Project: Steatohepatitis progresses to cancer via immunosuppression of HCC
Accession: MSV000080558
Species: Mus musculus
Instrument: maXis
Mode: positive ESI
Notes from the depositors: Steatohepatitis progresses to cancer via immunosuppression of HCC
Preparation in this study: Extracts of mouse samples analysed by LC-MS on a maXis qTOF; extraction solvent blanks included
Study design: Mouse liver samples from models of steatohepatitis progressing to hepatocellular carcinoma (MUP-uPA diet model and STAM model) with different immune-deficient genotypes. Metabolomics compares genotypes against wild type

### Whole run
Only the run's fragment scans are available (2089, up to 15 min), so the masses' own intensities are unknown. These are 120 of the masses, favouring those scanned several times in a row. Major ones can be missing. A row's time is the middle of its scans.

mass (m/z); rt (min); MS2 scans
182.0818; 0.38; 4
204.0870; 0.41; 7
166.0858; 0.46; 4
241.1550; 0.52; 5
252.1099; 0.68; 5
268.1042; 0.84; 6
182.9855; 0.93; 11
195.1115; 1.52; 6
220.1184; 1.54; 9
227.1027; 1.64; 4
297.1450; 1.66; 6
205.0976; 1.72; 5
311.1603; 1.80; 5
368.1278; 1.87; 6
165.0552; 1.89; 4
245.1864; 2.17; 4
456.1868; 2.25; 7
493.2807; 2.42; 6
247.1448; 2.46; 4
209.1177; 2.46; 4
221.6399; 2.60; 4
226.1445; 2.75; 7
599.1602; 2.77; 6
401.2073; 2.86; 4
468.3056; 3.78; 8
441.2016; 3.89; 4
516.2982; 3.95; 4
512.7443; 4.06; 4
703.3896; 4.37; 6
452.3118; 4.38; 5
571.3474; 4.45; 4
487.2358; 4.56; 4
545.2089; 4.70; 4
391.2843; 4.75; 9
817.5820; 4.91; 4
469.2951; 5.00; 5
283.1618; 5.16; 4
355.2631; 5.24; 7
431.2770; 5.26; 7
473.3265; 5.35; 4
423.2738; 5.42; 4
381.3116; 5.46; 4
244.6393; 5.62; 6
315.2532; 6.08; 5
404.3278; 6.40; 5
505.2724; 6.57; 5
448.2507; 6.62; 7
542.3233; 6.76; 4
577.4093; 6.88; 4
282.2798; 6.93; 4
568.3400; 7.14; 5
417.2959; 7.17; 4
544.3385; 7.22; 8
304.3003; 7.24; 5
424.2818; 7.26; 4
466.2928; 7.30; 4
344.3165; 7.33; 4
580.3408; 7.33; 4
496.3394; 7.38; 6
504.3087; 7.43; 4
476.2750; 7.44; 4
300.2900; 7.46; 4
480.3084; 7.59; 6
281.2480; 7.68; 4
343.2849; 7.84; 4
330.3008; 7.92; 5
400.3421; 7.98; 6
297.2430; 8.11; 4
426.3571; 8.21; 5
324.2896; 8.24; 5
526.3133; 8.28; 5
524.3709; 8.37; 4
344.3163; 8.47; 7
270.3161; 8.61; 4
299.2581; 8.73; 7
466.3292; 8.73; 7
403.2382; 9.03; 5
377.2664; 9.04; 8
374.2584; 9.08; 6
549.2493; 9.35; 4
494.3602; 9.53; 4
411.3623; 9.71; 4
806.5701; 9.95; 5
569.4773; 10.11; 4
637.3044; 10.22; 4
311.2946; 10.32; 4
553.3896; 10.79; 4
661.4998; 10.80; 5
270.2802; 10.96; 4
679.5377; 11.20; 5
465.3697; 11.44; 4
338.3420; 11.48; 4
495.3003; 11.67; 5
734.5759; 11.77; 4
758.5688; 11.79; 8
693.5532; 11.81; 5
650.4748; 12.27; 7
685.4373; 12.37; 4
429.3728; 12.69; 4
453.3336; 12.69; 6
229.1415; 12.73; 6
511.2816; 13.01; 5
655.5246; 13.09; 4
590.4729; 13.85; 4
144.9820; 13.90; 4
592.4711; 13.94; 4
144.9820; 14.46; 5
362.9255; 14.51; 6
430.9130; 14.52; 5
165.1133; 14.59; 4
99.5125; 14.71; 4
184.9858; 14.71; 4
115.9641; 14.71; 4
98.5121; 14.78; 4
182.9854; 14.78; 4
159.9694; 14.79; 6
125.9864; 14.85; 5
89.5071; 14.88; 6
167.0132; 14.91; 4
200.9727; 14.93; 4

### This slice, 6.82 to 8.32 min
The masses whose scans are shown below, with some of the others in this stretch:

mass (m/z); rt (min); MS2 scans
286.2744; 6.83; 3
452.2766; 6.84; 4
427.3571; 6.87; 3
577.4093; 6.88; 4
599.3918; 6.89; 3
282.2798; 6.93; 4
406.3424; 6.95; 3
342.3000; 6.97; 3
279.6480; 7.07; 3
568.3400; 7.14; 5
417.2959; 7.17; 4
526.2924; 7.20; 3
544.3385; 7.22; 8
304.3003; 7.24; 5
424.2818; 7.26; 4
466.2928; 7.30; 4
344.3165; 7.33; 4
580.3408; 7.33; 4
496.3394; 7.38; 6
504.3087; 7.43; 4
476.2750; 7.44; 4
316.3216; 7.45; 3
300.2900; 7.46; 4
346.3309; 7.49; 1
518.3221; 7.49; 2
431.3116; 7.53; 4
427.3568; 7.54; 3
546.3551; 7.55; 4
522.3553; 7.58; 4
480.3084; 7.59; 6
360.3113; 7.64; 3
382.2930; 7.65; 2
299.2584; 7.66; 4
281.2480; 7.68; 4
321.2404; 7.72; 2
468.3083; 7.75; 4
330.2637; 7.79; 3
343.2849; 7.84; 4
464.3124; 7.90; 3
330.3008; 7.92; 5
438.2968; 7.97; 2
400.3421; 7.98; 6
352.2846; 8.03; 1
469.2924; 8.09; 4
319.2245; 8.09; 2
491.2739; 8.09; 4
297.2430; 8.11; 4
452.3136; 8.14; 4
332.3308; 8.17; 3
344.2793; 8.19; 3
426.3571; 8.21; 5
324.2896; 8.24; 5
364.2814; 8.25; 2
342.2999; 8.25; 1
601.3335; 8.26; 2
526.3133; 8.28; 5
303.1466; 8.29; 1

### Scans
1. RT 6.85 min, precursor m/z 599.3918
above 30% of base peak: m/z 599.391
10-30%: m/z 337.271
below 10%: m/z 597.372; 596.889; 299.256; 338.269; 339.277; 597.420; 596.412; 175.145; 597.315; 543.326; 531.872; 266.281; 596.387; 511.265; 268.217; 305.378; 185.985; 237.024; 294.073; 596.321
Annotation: Best ion formula, uncertain: C34H56NaO7+. This ion alone may not settle the call.

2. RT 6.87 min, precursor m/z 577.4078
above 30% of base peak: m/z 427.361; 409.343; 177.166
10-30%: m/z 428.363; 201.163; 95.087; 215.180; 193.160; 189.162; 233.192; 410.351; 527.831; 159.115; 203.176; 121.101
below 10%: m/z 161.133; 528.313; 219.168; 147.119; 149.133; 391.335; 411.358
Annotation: The ion is C34H57O7+.
Fragment ions:
- 427.361 = C29H47O2+
- 411.358 = C29H47O+
- 409.343 = C29H45O+
- 233.192 = C16H25O+
- 215.180 = C16H23+
- 201.163 = C15H21+
- 193.160 = C13H21O+
- 189.162 = C14H21+
- 161.133 = C12H17+
- 159.115 = C12H15+
- 149.133 = C11H17+
- 121.101 = C9H13+
- 95.087 = C7H11+

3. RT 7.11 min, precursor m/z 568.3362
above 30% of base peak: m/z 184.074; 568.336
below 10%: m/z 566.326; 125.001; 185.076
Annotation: The ion is C30H51NO7P+. Class: Glycerophospholipids.
Fragment ions:
- 568.336 = C30H51NO7P+ (precursor)
- 125.001 = C2H6O4P+

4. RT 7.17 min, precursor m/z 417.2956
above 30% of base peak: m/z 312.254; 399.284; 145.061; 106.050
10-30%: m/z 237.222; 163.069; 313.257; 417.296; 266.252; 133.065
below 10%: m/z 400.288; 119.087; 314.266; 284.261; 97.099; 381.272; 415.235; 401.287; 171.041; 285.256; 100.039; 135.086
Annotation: C21H41N2O6+; most likely C21H40N2O6 as [M+H]+. No structure assigned.
Structure candidates for C21H40N2O6 [M+H]+, most likely first:
- CCCCCCCCCCCCCC(O)CC(=O)NCC(=O)NC(CO)C(=O)O (in silico) 20%
- CC(C)CCCCCCCCCCC(O)CC(=O)NCC(=O)NC(CO)C(=O)O (in silico) 4%
- other 76%
Fragment ions:
- 417.296 = C21H41N2O6+ (precursor)
- 399.284 = C21H39N2O5+
- 381.272 = C21H37N2O4+
- 314.266 = C18H36NO3+
- 312.254 = C18H34NO3+
- 237.222 = C16H29O+
- 145.061 = C5H9N2O3+
- 133.065 = C9H9O+
- 119.087 = C9H11+
- 106.050 = C3H8NO3+

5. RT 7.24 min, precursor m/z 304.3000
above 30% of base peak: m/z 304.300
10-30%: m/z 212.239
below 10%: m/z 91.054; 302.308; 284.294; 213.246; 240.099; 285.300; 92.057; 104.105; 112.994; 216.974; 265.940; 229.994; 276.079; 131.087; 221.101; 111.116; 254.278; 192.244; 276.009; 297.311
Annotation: [M]+ of C21H38N: Benzododecinium, CCCCCCCCCCCC[N+](C)(C)Cc1ccccc1, or an isomer much like it.
Fragment ions:
- 304.300 = C21H38N+ (precursor)
- 212.239 = C14H30N+
- 131.087 = C10H11+
- 111.116 = C8H15+
- 91.054 = C7H7+

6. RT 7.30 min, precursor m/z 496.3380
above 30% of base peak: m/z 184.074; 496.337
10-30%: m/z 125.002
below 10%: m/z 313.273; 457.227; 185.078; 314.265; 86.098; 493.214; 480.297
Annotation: The ion is C24H51NO7P+.
Fragment ions:
- 496.337 = C24H51NO7P+ (precursor)
- 313.273 = C19H37O3+

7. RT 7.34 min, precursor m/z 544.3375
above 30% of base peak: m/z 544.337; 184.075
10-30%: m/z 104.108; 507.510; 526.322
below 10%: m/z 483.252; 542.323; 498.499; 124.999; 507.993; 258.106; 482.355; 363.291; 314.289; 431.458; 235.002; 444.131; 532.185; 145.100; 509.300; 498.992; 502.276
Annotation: LPC 20:4, C28H50NO7P, [M+H]+; lysophosphatidylcholine by its class-specific fragments. The chain is known only by its carbons and double bonds.
Fragment ions:
- 544.337 = C28H51NO7P+ (precursor)
- 509.300 = C28H46O6P+
- 363.291 = C23H39O3+
- 145.100 = C11H13+
- 124.999 = C2H6O4P+
- 104.108 = C5H14NO+

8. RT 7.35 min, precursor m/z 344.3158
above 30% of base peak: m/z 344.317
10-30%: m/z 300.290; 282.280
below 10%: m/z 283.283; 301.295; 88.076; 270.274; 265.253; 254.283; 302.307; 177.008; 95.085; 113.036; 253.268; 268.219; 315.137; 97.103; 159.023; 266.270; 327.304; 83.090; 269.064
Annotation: The ion is C20H42NO3+.
Structure candidates for C20H41NO3 [M+H]+, most likely first:
- 4-(hydroxymethyl)-2-methyl-6-tetradecyl-1,3-oxazinan-5-ol, CCCCCCCCCCCCCCC1OC(C)NC(CO)C1O 10%
- other 90%
Fragment ions:
- 344.317 = C20H42NO3+ (precursor)
- 302.307 = C18H40NO2+
- 300.290 = C18H38NO2+
- 282.280 = C18H36NO+
- 265.253 = C18H33O+
- 254.283 = C17H36N+
- 95.085 = C7H11+
- 88.076 = C4H10NO+

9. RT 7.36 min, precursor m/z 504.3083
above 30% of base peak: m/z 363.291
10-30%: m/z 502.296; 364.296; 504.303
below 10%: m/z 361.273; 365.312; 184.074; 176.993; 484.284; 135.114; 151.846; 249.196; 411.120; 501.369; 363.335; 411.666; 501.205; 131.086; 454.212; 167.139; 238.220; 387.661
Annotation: The ion is C25H47NO7P+.
Fragment ions:
- 504.303 = C25H47NO7P+ (precursor)
- 363.291 = C23H39O3+
- 361.273 = C23H37O3+
- 176.993 = C5H6O5P+

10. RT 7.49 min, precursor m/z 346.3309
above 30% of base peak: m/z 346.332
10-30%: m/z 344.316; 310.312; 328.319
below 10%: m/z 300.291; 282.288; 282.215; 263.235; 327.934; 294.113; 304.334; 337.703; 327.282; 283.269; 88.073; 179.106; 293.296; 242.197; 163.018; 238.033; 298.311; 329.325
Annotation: Best ion formula, uncertain: C20H44NO3+.

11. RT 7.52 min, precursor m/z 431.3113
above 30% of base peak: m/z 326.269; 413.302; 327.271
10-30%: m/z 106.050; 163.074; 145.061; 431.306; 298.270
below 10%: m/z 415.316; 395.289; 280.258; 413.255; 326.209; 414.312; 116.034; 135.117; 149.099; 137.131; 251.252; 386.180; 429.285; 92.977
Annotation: C22H43N2O6+; most likely C22H42N2O6 as [M+H]+. No structure assigned.
Structure candidates for C22H42N2O6 [M+H]+, most likely first:
- N-3-hydroxy-13-methyl-hexadecanoyl glycyl-serine, CC(C)CCCCCCCCCCCC(O)CC(=O)NCC(=O)NC(CO)C(=O)O 46%
- CCCCCCCCCCCCCCC(O)CC(=O)NCC(=O)NC(CO)C(=O)O (in silico) 4%
- other 50%
Fragment ions:
- 431.306 = C22H43N2O6+ (precursor)
- 413.302 = C22H41N2O5+
- 395.289 = C22H39N2O4+
- 326.269 = C19H36NO3+
- 163.074 = C10H11O2+
- 145.061 = C5H9N2O3+
- 137.131 = C10H17+
- 135.117 = C10H15+
- 116.034 = C4H6NO3+
- 106.050 = C3H8NO3+

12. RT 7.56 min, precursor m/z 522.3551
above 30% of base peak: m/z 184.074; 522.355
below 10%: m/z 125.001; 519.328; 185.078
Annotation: The ion is C26H53NO7P+.
Fragment ions:
- 522.355 = C26H53NO7P+ (precursor)
- 125.001 = C2H6O4P+

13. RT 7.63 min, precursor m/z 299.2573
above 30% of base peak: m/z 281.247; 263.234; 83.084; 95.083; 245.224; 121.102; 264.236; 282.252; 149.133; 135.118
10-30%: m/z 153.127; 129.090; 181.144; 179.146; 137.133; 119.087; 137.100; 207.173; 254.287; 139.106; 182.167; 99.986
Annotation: The ion is C18H35O3+.
Fragment ions:
- 281.247 = C18H33O2+
- 263.234 = C18H31O+
- 245.224 = C18H29+
- 153.127 = C10H17O+
- 149.133 = C11H17+
- 137.133 = C10H17+
- 135.118 = C10H15+
- 129.090 = C7H13O2+
- 121.102 = C9H13+
- 119.087 = C9H11+
- 83.084 = C6H11+

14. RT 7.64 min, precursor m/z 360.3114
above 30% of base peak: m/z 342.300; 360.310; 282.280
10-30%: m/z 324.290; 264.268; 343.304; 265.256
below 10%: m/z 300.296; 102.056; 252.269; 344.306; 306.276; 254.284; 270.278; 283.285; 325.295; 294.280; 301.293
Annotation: Level 3: C20H41NO4 | [M+H]+ | Cer 20:0;O3 or isomer.
Fragment ions:
- 360.310 = C20H42NO4+ (precursor)
- 342.300 = C20H40NO3+
- 324.290 = C20H38NO2+
- 306.276 = C20H36NO+
- 294.280 = C19H36NO+
- 282.280 = C18H36NO+
- 270.278 = C17H36NO+
- 264.268 = C18H34N+
- 254.284 = C17H36N+
- 252.269 = C17H34N+
- 102.056 = C4H8NO2+

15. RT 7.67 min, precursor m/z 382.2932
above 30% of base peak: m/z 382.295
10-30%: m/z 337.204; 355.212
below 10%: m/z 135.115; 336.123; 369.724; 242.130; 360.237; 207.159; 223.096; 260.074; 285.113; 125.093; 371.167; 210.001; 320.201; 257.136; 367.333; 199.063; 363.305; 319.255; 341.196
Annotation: Comes out with scan 14, and the two masses fit one molecule, C20H41NO4, as [M+H]+ there and [M+Na]+ here. The ion is then C20H41NNaO4+.

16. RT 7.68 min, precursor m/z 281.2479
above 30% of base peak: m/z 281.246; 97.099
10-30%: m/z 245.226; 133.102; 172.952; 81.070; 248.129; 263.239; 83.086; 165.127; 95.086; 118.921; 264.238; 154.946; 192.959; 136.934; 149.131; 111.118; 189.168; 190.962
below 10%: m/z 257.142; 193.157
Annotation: The ion is C18H33O2+.
Fragment ions:
- 281.246 = C18H33O2+ (precursor)
- 263.239 = C18H31O+
- 245.226 = C18H29+
- 193.157 = C13H21O+
- 165.127 = C11H17O+
- 149.131 = C11H17+
- 133.102 = C10H13+
- 111.118 = C8H15+
- 97.099 = C7H13+
- 95.086 = C7H11+
- 83.086 = C6H11+
- 81.070 = C6H9+

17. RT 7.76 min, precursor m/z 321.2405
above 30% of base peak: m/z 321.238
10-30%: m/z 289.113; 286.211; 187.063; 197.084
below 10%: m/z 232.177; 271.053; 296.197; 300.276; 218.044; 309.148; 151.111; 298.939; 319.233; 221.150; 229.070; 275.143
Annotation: Best ion formula, uncertain: C20H33O3+. A better scan would help confirm this.

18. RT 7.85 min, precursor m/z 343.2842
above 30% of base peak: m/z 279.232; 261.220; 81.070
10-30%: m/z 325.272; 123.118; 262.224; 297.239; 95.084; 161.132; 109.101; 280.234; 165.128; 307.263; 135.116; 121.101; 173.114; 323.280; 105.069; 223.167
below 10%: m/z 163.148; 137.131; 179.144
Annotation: C20H39O4+; most likely C20H38O4 as [M+H]+. No structure assigned. Class: Fatty Acyls.
Fragment ions:
- 325.272 = C20H37O3+
- 307.263 = C20H35O2+
- 297.239 = C18H33O3+
- 279.232 = C18H31O2+
- 261.220 = C18H29O+
- 179.144 = C12H19O+
- 165.128 = C11H17O+
- 163.148 = C12H19+
- 161.132 = C12H17+
- 137.131 = C10H17+
- 135.116 = C10H15+
- 123.118 = C9H15+
- 121.101 = C9H13+
- 109.101 = C8H13+
- 105.069 = C8H9+
- 81.070 = C6H9+

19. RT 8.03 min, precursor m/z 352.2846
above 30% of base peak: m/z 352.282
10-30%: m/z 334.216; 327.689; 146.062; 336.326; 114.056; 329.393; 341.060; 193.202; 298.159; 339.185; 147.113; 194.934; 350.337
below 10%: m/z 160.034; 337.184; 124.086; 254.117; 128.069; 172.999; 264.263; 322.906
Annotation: The ion is C19H39NNaO3+. This ion alone may not settle the call.

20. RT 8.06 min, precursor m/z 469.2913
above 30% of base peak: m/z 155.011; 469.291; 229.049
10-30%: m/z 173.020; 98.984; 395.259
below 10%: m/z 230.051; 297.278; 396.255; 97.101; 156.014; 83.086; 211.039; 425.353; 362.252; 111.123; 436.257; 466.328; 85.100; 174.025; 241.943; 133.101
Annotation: Lipid LPG O-16:1 (C22H45O8P, [M+H]+); chains and positions are not fixed.
Fragment ions:
- 469.291 = C22H46O8P+ (precursor)
- 395.259 = C19H40O6P+
- 297.278 = C19H37O2+
- 173.020 = C3H10O6P+
- 98.984 = H4O4P+
- 97.101 = C7H13+

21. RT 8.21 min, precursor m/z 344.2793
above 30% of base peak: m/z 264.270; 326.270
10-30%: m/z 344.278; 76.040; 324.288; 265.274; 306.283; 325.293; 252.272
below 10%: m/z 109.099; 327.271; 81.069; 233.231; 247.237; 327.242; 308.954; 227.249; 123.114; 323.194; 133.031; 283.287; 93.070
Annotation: The ion is C19H38NO4+.
Fragment ions:
- 344.278 = C19H38NO4+ (precursor)
- 326.270 = C19H36NO3+
- 264.270 = C18H34N+
- 81.069 = C6H9+
- 76.040 = C2H6NO2+

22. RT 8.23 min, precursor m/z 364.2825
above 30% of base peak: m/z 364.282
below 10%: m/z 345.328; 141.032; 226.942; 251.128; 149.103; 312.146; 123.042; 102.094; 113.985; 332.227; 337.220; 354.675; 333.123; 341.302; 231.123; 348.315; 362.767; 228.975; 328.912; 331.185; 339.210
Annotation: The ion is C20H39NNaO3+. This ion alone may not settle the call.

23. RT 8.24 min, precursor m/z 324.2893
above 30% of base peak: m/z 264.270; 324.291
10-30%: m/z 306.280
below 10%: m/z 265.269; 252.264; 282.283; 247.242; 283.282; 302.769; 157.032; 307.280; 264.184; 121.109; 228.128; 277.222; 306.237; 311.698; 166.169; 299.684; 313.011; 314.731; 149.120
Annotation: The ion is C20H38NO2+. A better scan would help confirm this.
Fragment ions:
- 324.291 = C20H38NO2+ (precursor)
- 306.280 = C20H36NO+
- 264.270 = C18H34N+
- 247.242 = C18H31+

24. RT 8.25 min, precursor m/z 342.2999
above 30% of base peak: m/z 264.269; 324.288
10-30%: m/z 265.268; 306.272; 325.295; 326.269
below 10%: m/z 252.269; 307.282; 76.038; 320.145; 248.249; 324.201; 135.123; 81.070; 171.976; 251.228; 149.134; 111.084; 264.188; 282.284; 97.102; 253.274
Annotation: Likely the lipid Cer 20:1;O2 (C20H39NO3, [M+H]+).
Fragment ions:
- 326.269 = C19H36NO3+
- 324.288 = C20H38NO2+
- 264.269 = C18H34N+
- 252.269 = C17H34N+
- 76.038 = C2H6NO2+

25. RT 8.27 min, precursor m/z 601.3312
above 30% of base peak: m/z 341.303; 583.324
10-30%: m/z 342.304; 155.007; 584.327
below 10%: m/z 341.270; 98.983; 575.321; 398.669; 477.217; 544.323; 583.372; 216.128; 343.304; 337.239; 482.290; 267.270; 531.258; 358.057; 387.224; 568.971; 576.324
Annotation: A weak lead: LPI 18:0, C27H53O12P, [M+H]+.
Fragment ions:
- 583.324 = C27H52O11P+
- 575.321 = C25H52O12P+
- 531.258 = C22H44O12P+
- 341.303 = C21H41O3+
- 341.270 = C20H37O4+
- 267.270 = C18H35O+
- 98.983 = H4O4P+

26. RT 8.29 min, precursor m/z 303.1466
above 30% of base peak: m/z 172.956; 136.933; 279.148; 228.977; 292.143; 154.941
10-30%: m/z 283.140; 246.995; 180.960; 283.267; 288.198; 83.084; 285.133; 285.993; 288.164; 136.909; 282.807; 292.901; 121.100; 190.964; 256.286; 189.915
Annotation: Mass differences fit HF to 283.140. Low-mass fragments fit 83.084 C6H11+.

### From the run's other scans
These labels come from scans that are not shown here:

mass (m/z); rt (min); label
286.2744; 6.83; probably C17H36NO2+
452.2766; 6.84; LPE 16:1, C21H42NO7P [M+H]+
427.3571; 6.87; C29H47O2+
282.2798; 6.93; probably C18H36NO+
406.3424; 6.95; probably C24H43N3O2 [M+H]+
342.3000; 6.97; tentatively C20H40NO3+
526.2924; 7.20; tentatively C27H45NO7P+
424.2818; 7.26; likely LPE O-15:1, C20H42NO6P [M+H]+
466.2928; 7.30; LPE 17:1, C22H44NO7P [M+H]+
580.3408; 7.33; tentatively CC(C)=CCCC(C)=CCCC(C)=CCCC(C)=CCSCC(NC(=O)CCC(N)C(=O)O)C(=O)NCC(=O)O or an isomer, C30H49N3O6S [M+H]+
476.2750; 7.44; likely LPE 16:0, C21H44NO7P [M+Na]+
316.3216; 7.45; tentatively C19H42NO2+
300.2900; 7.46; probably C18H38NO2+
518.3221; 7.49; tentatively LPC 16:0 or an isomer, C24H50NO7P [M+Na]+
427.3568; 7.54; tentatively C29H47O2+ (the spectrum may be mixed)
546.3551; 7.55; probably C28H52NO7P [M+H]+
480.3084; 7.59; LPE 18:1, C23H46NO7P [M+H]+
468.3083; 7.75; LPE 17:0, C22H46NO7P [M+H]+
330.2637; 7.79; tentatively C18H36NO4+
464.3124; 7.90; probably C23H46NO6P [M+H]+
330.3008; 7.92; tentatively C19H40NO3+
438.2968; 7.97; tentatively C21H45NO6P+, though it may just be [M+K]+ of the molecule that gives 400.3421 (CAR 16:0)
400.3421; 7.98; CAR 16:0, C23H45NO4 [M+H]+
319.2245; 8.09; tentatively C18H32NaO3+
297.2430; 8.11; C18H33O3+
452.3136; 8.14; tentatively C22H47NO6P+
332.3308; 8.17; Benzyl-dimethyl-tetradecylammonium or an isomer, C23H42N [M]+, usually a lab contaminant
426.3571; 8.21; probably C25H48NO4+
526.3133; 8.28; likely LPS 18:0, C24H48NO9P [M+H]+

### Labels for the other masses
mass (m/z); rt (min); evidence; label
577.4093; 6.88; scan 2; C34H57O7+
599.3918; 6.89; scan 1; tentatively C34H56NaO7+
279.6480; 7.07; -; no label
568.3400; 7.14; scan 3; C30H51NO7P+
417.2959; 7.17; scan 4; probably C21H40N2O6 [M+H]+
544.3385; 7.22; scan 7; LPC 20:4, C28H50NO7P [M+H]+
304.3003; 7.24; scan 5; Benzododecinium or an isomer, C21H38N [M]+, usually a lab contaminant
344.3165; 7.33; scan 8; C20H42NO3+
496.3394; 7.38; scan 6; C24H51NO7P+
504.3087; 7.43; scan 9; C25H47NO7P+
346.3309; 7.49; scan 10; tentatively C20H44NO3+
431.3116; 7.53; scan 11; probably C22H42N2O6 [M+H]+
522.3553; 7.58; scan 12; C26H53NO7P+
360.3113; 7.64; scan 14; tentatively Cer 20:0;O3 or an isomer, C20H41NO4 [M+H]+
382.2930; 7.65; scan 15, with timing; probably [M+Na]+ of the molecule that gives 360.3113 (tentatively Cer 20:0;O3 or an isomer)
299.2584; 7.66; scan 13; C18H35O3+
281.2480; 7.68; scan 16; C18H33O2+
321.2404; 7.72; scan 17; tentatively C20H33O3+
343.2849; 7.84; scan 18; probably C20H38O4 [M+H]+
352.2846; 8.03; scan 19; probably C19H39NNaO3+
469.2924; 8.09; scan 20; LPG O-16:1, C22H45O8P [M+H]+
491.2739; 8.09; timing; probably [M+Na]+ of the molecule that gives 469.2924 (LPG O-16:1)
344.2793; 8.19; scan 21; C19H38NO4+
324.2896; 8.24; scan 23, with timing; probably [M+H-H2O]+ of the molecule that gives 342.2999 (likely Cer 20:1;O2)
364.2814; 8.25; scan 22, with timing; probably [M+Na]+ of the molecule that gives 342.2999 (likely Cer 20:1;O2)
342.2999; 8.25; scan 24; likely Cer 20:1;O2, C20H39NO3 [M+H]+
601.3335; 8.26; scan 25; tentatively LPI 18:0, C27H53O12P [M+H]+
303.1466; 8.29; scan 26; no label

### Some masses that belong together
- At 7.64 min, 2 masses probably come from one molecule, tentatively Cer 20:0;O3 or an isomer (C20H41NO4): 360.3113 [M+H]+ and 382.2930 [M+Na]+.
- At 8.09 min, 2 masses probably come from one molecule, LPG O-16:1 (C22H45O8P): 469.2924 [M+H]+ and 491.2739 [M+Na]+.
- At 8.25 min, 3 masses probably come from one molecule, likely Cer 20:1;O2 (C20H39NO3): 342.2999 [M+H]+, 364.2814 [M+Na]+ and 324.2896 [M+H-H2O]+.